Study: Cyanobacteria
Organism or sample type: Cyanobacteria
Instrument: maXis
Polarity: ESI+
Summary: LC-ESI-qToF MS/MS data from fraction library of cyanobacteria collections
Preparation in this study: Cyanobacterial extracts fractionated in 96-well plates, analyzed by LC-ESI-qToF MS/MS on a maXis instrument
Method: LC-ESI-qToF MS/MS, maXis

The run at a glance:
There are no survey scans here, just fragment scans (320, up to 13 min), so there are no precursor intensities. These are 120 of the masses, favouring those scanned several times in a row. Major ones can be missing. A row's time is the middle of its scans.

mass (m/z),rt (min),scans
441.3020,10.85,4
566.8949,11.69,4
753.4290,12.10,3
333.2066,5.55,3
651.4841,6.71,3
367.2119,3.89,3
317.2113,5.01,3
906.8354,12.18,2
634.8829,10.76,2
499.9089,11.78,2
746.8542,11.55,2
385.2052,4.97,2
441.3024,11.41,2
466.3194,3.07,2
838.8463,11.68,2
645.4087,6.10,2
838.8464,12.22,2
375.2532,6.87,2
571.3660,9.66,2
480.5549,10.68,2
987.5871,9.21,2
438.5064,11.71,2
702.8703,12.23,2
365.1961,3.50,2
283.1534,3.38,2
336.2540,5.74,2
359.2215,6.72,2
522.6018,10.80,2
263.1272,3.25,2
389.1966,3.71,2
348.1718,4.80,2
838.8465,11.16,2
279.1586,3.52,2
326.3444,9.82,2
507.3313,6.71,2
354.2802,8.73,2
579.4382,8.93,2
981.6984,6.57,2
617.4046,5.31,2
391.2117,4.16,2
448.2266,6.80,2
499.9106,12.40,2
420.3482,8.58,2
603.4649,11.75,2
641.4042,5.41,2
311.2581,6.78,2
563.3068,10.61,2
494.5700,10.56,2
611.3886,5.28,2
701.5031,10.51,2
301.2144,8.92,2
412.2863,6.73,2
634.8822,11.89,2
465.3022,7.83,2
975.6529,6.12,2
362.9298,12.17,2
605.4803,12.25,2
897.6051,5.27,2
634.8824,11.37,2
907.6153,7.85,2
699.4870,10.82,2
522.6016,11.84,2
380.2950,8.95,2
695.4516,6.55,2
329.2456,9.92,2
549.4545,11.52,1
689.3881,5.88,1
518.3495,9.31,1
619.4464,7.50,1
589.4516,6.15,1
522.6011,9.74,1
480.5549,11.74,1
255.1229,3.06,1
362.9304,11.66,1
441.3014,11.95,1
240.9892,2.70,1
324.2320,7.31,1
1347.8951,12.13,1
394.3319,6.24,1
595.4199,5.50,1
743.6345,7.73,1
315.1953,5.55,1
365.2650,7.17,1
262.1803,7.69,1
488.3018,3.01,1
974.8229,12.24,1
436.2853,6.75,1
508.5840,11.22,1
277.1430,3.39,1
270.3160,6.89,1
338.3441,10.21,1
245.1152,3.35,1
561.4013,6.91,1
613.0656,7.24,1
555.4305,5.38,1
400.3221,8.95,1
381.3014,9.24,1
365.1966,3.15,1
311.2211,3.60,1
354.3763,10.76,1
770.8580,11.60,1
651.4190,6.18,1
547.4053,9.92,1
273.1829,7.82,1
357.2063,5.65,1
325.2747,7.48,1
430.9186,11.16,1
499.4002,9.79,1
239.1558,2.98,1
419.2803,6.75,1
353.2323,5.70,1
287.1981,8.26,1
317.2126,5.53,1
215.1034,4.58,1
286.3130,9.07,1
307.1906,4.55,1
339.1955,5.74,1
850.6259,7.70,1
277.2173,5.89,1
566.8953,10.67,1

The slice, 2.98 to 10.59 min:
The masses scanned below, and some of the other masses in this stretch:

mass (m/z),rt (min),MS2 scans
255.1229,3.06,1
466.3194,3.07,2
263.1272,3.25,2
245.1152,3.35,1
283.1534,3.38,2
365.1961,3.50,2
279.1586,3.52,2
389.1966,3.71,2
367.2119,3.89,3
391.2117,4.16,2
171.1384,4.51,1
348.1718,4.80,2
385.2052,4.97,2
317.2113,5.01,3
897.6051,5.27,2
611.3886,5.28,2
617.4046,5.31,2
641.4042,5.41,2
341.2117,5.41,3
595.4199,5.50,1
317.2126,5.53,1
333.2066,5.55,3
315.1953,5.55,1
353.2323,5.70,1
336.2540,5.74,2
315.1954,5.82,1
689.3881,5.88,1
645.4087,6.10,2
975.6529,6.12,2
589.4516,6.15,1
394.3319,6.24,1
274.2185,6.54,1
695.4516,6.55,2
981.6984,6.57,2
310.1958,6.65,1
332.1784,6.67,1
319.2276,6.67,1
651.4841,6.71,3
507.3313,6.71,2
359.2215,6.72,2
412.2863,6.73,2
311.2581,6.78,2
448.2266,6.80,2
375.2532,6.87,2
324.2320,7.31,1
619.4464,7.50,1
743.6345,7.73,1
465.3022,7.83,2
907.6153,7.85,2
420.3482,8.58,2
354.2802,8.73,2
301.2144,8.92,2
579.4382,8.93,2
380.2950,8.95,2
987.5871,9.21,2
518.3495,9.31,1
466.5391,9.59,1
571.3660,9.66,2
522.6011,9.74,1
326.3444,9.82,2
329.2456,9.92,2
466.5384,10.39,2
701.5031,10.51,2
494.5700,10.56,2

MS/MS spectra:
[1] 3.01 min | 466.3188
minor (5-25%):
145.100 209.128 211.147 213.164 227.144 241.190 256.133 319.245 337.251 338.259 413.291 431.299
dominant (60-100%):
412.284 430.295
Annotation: glycocholic acid, CC(CCC(=O)NCC(=O)O)C1CCC2C3C(O)CC4CC(O)CCC4(C)C3CC(O)C12C or a close isomer (C26H43NO6, [M+H]+).
Annotated peaks:
  145.100 = C11H13+
  211.147 = C16H19+
  213.164 = C16H21+
  227.144 = C16H19O+
  256.133 = C16H18NO2+
  337.251 = C24H33O+
  412.284 = C26H38NO3+ (loss of 3 H2O)
  413.291 = C23H41O6+ (loss of C3H3N)
  430.295 = C26H40NO4+ (loss of 2 H2O)
Candidates for C26H43NO6 [M+H]+, with the chance of each:
  glycocholic acid, CC(CCC(=O)NCC(=O)O)C1CCC2C3C(O)CC4CC(O)CCC4(C)C3CC(O)C12C 46%
  CC(CCC(=O)NCC(=O)O)C1CCC2C3(O)CCC4CC(O)CCC4(C)C3CC(O)C12C 12%
  CC(CCC(=O)O)C1CCC2C3C(O)CC4CC(O)CC(C(=O)CN)C4(C)C3CC(O)C12C 3%
  none of these 39%

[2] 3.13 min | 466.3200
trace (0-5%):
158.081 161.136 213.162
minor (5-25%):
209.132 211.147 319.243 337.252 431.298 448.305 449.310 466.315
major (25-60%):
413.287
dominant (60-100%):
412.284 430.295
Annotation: glycocholic acid, CC(CCC(=O)NCC(=O)O)C1CCC2C3C(O)CC4CC(O)CCC4(C)C3CC(O)C12C; C26H43NO6, [M+H]+. No standard was run.
Annotated peaks:
  158.081 = C7H12NO3+ (piece *C(C)CCC(=O)NCC(=O)O)
  209.132 = C16H17+
  211.147 = C16H19+
  213.162 = C16H21+
  319.243 = C24H31+
  337.252 = C24H33O+
  412.284 = C26H38NO3+ (loss of 3 H2O)
  430.295 = C26H40NO4+ (loss of 2 H2O)
  448.305 = C26H42NO5+ (loss of H2O)
  466.315 = C26H44NO6+ precursor
Candidates for C26H43NO6 [M+H]+, with the chance of each:
  glycocholic acid, CC(CCC(=O)NCC(=O)O)C1CCC2C3C(O)CC4CC(O)CCC4(C)C3CC(O)C12C 90%
  none of these 10%

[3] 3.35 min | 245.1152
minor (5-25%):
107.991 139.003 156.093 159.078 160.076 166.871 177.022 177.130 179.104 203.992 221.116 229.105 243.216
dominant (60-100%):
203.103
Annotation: Best ion formula, uncertain: C15H17O3+. This scan alone may not settle the call. Some main peaks are unassigned, so the spectrum may be mixed.

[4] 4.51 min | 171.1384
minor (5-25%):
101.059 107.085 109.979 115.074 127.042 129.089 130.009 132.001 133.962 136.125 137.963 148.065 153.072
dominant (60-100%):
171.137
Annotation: Best ion formula, uncertain: C10H19O2+.

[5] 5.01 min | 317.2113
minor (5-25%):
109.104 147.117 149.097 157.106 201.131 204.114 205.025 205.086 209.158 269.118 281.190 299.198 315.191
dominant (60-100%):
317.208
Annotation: Best ion formula, uncertain: C20H29O3+.

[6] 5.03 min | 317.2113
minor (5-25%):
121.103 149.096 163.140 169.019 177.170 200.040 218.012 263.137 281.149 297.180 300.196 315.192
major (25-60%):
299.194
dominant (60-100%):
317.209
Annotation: Best ion formula, uncertain: C20H29O3+. This scan alone may not settle the call.

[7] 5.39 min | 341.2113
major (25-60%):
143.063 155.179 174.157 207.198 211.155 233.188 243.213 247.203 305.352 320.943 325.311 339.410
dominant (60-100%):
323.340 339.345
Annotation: Best ion formula, uncertain: C22H29O3+. This scan alone may not settle the call.

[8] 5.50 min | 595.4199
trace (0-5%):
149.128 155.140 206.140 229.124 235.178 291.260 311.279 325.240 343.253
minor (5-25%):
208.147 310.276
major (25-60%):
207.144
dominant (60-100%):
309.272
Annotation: Best ion formula, uncertain: C32H60NaO8+. This scan alone may not settle the call. Some main peaks are unassigned, so the spectrum may be mixed.

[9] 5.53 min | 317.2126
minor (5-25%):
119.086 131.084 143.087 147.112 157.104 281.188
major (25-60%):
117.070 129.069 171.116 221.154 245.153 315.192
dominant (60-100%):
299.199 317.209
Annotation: Composition C20H29O3+; not identified further.
Annotated peaks:
  117.070 = C9H9+
  119.086 = C9H11+
  129.069 = C10H9+
  131.084 = C10H11+
  143.087 = C11H11+
  171.116 = C13H15+
  221.154 = C14H21O2+ (loss of C6H8O)
  245.153 = C16H21O2+ (loss of C4H8O)
  281.188 = C20H25O+ (loss of 2 H2O)
  299.199 = C20H27O2+ (loss of H2O)
  317.209 = C20H29O3+ precursor

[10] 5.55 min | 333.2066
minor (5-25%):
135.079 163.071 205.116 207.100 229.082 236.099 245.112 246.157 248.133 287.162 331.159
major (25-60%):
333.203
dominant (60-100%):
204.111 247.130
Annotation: Likely formula C18H30O4 ([M+Na]+, ion C18H30NaO4+). This scan alone may not settle the call.
Annotated peaks:
  287.162 = C16H24NaO3+ (loss of C2H6O)
  333.203 = C18H30NaO4+ precursor

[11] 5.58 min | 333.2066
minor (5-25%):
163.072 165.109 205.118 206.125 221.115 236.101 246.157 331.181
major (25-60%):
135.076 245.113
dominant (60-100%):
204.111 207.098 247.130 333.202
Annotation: Likely formula C18H30O4 ([M+Na]+, ion C18H30NaO4+). This scan alone may not settle the call.
Annotated peaks:
  135.076 = C7H12NaO+
  163.072 = C8H12NaO2+
  205.118 = C11H18NaO2+
  207.098 = C10H16NaO3+
  245.113 = C13H18NaO3+ (loss of C5H12O)
  333.202 = C18H30NaO4+ precursor

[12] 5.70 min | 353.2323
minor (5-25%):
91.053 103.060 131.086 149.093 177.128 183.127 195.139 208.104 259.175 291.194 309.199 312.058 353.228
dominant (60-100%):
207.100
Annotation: Best ion formula, uncertain: C20H33O5+.
Annotated peaks:
  91.053 = C7H7+
  131.086 = C10H11+
  177.128 = C12H17O+
  195.139 = C12H19O2+
  207.100 = C12H15O3+
  291.194 = C18H27O3+ (loss of C2H6O2)

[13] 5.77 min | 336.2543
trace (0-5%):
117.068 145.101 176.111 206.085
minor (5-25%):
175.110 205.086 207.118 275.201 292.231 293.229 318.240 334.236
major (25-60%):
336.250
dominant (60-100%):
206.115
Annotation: Best ion formula, uncertain: C20H34NO3+.
Annotated peaks:
  175.110 = C12H15O+
  206.115 = C12H16NO2+
  275.201 = C18H27O2+ (loss of C2H7NO)
  318.240 = C20H32NO2+ (loss of H2O)
  336.250 = C20H34NO3+ precursor

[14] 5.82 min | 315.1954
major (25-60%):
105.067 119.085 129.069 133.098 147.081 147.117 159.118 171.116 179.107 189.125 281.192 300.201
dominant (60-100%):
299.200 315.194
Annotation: Best ion formula, uncertain: C20H27O3+.

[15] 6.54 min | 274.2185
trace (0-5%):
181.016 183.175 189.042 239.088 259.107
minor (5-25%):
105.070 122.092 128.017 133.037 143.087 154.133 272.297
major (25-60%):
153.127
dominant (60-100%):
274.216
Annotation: Best ion formula, uncertain: C18H28NO+.

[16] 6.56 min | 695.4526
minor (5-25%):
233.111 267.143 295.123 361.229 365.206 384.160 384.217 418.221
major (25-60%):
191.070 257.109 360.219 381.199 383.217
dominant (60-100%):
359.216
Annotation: Best ion formula, uncertain: C40H64NaO8+. This scan alone may not settle the call.
Annotated peaks:
  267.143 = C11H23O7+
  359.216 = C20H32NaO4+
  365.206 = C22H30NaO3+

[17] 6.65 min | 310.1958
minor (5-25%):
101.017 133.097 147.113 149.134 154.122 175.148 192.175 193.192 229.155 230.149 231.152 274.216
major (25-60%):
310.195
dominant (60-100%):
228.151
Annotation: Likely Janthielamide, CC(C)=CC(=O)NCCC(C)C=CCC(C)C=CC=CCl or a close isomer (C18H28ClNO, [M+H]+).
Annotated peaks:
  101.017 = C5H6Cl+
  149.134 = C11H17+
  154.122 = C9H16NO+
  175.148 = C13H19+
  192.175 = C13H22N+
  228.151 = C13H23ClN+ (loss of C5H6O)
  274.216 = C18H28NO+ (loss of HCl)
  310.195 = C18H29ClNO+ precursor

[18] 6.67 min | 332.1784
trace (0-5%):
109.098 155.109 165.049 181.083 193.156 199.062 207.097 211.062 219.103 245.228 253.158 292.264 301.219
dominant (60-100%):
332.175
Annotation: Comes out with scan 17, and the two masses fit one molecule, C18H28ClNO, as [M+H]+ there and [M+Na]+ here. That would make the ion C18H28ClNNaO+.

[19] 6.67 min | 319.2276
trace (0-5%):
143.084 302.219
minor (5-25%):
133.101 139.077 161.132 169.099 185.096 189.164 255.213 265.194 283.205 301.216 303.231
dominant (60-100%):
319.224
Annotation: Composition C20H31O3+; not identified further.
Annotated peaks:
  133.101 = C10H13+
  139.077 = C8H11O2+
  143.084 = C11H11+
  161.132 = C12H17+
  169.099 = C13H13+
  189.164 = C14H21+
  255.213 = C19H27+ (loss of CH2O2 + H2O)
  265.194 = C20H25+ (loss of 3 H2O)
  283.205 = C20H27O+ (loss of 2 H2O)
  301.216 = C20H29O2+ (loss of H2O)
  319.224 = C20H31O3+ precursor

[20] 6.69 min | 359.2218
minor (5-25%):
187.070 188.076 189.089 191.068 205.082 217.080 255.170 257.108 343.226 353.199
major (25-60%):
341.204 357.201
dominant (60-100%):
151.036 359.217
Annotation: Composition C20H32NaO4+; not identified further. This scan alone may not settle the call.

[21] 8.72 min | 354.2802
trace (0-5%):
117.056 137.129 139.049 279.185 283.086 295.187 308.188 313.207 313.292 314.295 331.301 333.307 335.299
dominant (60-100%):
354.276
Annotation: Best ion formula, uncertain: C22H37NNaO+. Another ion of the same compound would help confirm this.

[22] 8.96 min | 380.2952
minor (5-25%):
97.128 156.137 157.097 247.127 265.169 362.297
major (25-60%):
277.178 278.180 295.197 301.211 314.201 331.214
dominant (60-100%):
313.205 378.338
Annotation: Best ion formula, uncertain: C24H39NNaO+. Another ion of the same compound would help confirm this. Some main peaks are unassigned, so the spectrum may be mixed.

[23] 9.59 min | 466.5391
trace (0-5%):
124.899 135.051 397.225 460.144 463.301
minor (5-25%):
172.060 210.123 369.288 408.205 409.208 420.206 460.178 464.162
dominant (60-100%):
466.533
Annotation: Best ion formula, uncertain: C32H68N+. This scan alone may not settle the call.

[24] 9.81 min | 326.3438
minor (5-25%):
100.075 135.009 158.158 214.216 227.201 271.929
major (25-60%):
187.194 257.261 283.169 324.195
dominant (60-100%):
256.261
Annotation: [M+H]+ of C21H43NO; a weak lead is amylamine-C16:0, CCCCCCCCCCCCCCCC(=O)NCCCCC or something close to it.

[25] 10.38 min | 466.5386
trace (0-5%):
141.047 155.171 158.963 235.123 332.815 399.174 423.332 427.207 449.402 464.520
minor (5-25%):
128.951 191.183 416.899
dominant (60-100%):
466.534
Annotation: Best ion formula, uncertain: C32H68N+. This scan alone may not settle the call.

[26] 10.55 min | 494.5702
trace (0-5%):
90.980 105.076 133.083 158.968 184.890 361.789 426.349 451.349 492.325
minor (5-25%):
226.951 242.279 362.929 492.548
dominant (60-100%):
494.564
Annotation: Best ion formula, uncertain: C34H72N+. This scan alone may not settle the call.

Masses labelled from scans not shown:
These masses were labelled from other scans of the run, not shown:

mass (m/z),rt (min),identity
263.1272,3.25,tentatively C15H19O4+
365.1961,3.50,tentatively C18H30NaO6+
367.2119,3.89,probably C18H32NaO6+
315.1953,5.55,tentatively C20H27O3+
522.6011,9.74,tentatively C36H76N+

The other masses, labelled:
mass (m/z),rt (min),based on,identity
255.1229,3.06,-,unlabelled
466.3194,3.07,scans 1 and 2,"glycocholic acid or an isomer, C26H43NO6 [M+H]+"
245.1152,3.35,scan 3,tentatively C15H17O3+ (the spectrum may be mixed)
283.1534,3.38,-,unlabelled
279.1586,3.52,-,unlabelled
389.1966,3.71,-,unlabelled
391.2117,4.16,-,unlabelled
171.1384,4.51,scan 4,tentatively C10H19O2+
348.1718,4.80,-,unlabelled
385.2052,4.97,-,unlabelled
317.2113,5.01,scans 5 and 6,tentatively C20H29O3+
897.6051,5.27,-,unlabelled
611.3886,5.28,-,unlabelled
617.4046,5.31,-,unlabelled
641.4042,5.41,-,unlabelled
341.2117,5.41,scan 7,tentatively C22H29O3+
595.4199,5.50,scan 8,tentatively C32H60NaO8+ (the spectrum may be mixed)
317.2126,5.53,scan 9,C20H29O3+
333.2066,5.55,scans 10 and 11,probably C18H30O4 [M+Na]+
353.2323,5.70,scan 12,tentatively C20H33O5+
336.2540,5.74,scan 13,tentatively C20H34NO3+
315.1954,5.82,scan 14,tentatively C20H27O3+
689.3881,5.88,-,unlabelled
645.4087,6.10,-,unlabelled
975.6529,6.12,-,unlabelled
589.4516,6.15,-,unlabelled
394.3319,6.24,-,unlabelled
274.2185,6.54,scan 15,tentatively C18H28NO+
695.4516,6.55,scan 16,tentatively C40H64NaO8+
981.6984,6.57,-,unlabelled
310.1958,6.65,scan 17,"likely Janthielamide or an isomer, C18H28ClNO [M+H]+"
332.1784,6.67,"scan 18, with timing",probably [M+Na]+ of the molecule that gives 310.1958 (likely Janthielamide or an isomer)
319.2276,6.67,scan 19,C20H31O3+
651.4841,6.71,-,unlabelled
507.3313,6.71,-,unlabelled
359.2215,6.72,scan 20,probably C20H32NaO4+
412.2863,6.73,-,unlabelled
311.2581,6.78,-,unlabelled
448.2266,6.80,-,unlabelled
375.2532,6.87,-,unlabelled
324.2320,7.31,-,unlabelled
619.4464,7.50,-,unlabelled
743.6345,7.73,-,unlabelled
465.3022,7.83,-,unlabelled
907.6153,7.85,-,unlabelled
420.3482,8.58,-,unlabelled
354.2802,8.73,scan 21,tentatively C22H37NNaO+
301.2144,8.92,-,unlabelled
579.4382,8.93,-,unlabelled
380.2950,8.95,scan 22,tentatively C24H39NNaO+ (the spectrum may be mixed)
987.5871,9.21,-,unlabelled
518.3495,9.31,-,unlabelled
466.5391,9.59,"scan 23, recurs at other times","tentatively C32H68N+ (perhaps background, or a peak's tail)"
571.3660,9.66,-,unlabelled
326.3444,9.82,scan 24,"tentatively amylamine-C16:0 or an isomer, C21H43NO [M+H]+, usually a lab contaminant"
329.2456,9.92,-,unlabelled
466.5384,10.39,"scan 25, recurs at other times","tentatively C32H68N+ (perhaps background, or a peak's tail)"
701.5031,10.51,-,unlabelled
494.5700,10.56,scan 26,tentatively C34H72N+

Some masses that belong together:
- At 6.65 min, 2 masses probably come from one molecule, likely Janthielamide or an isomer (C18H28ClNO): 310.1958 [M+H]+ and 332.1784 [M+Na]+.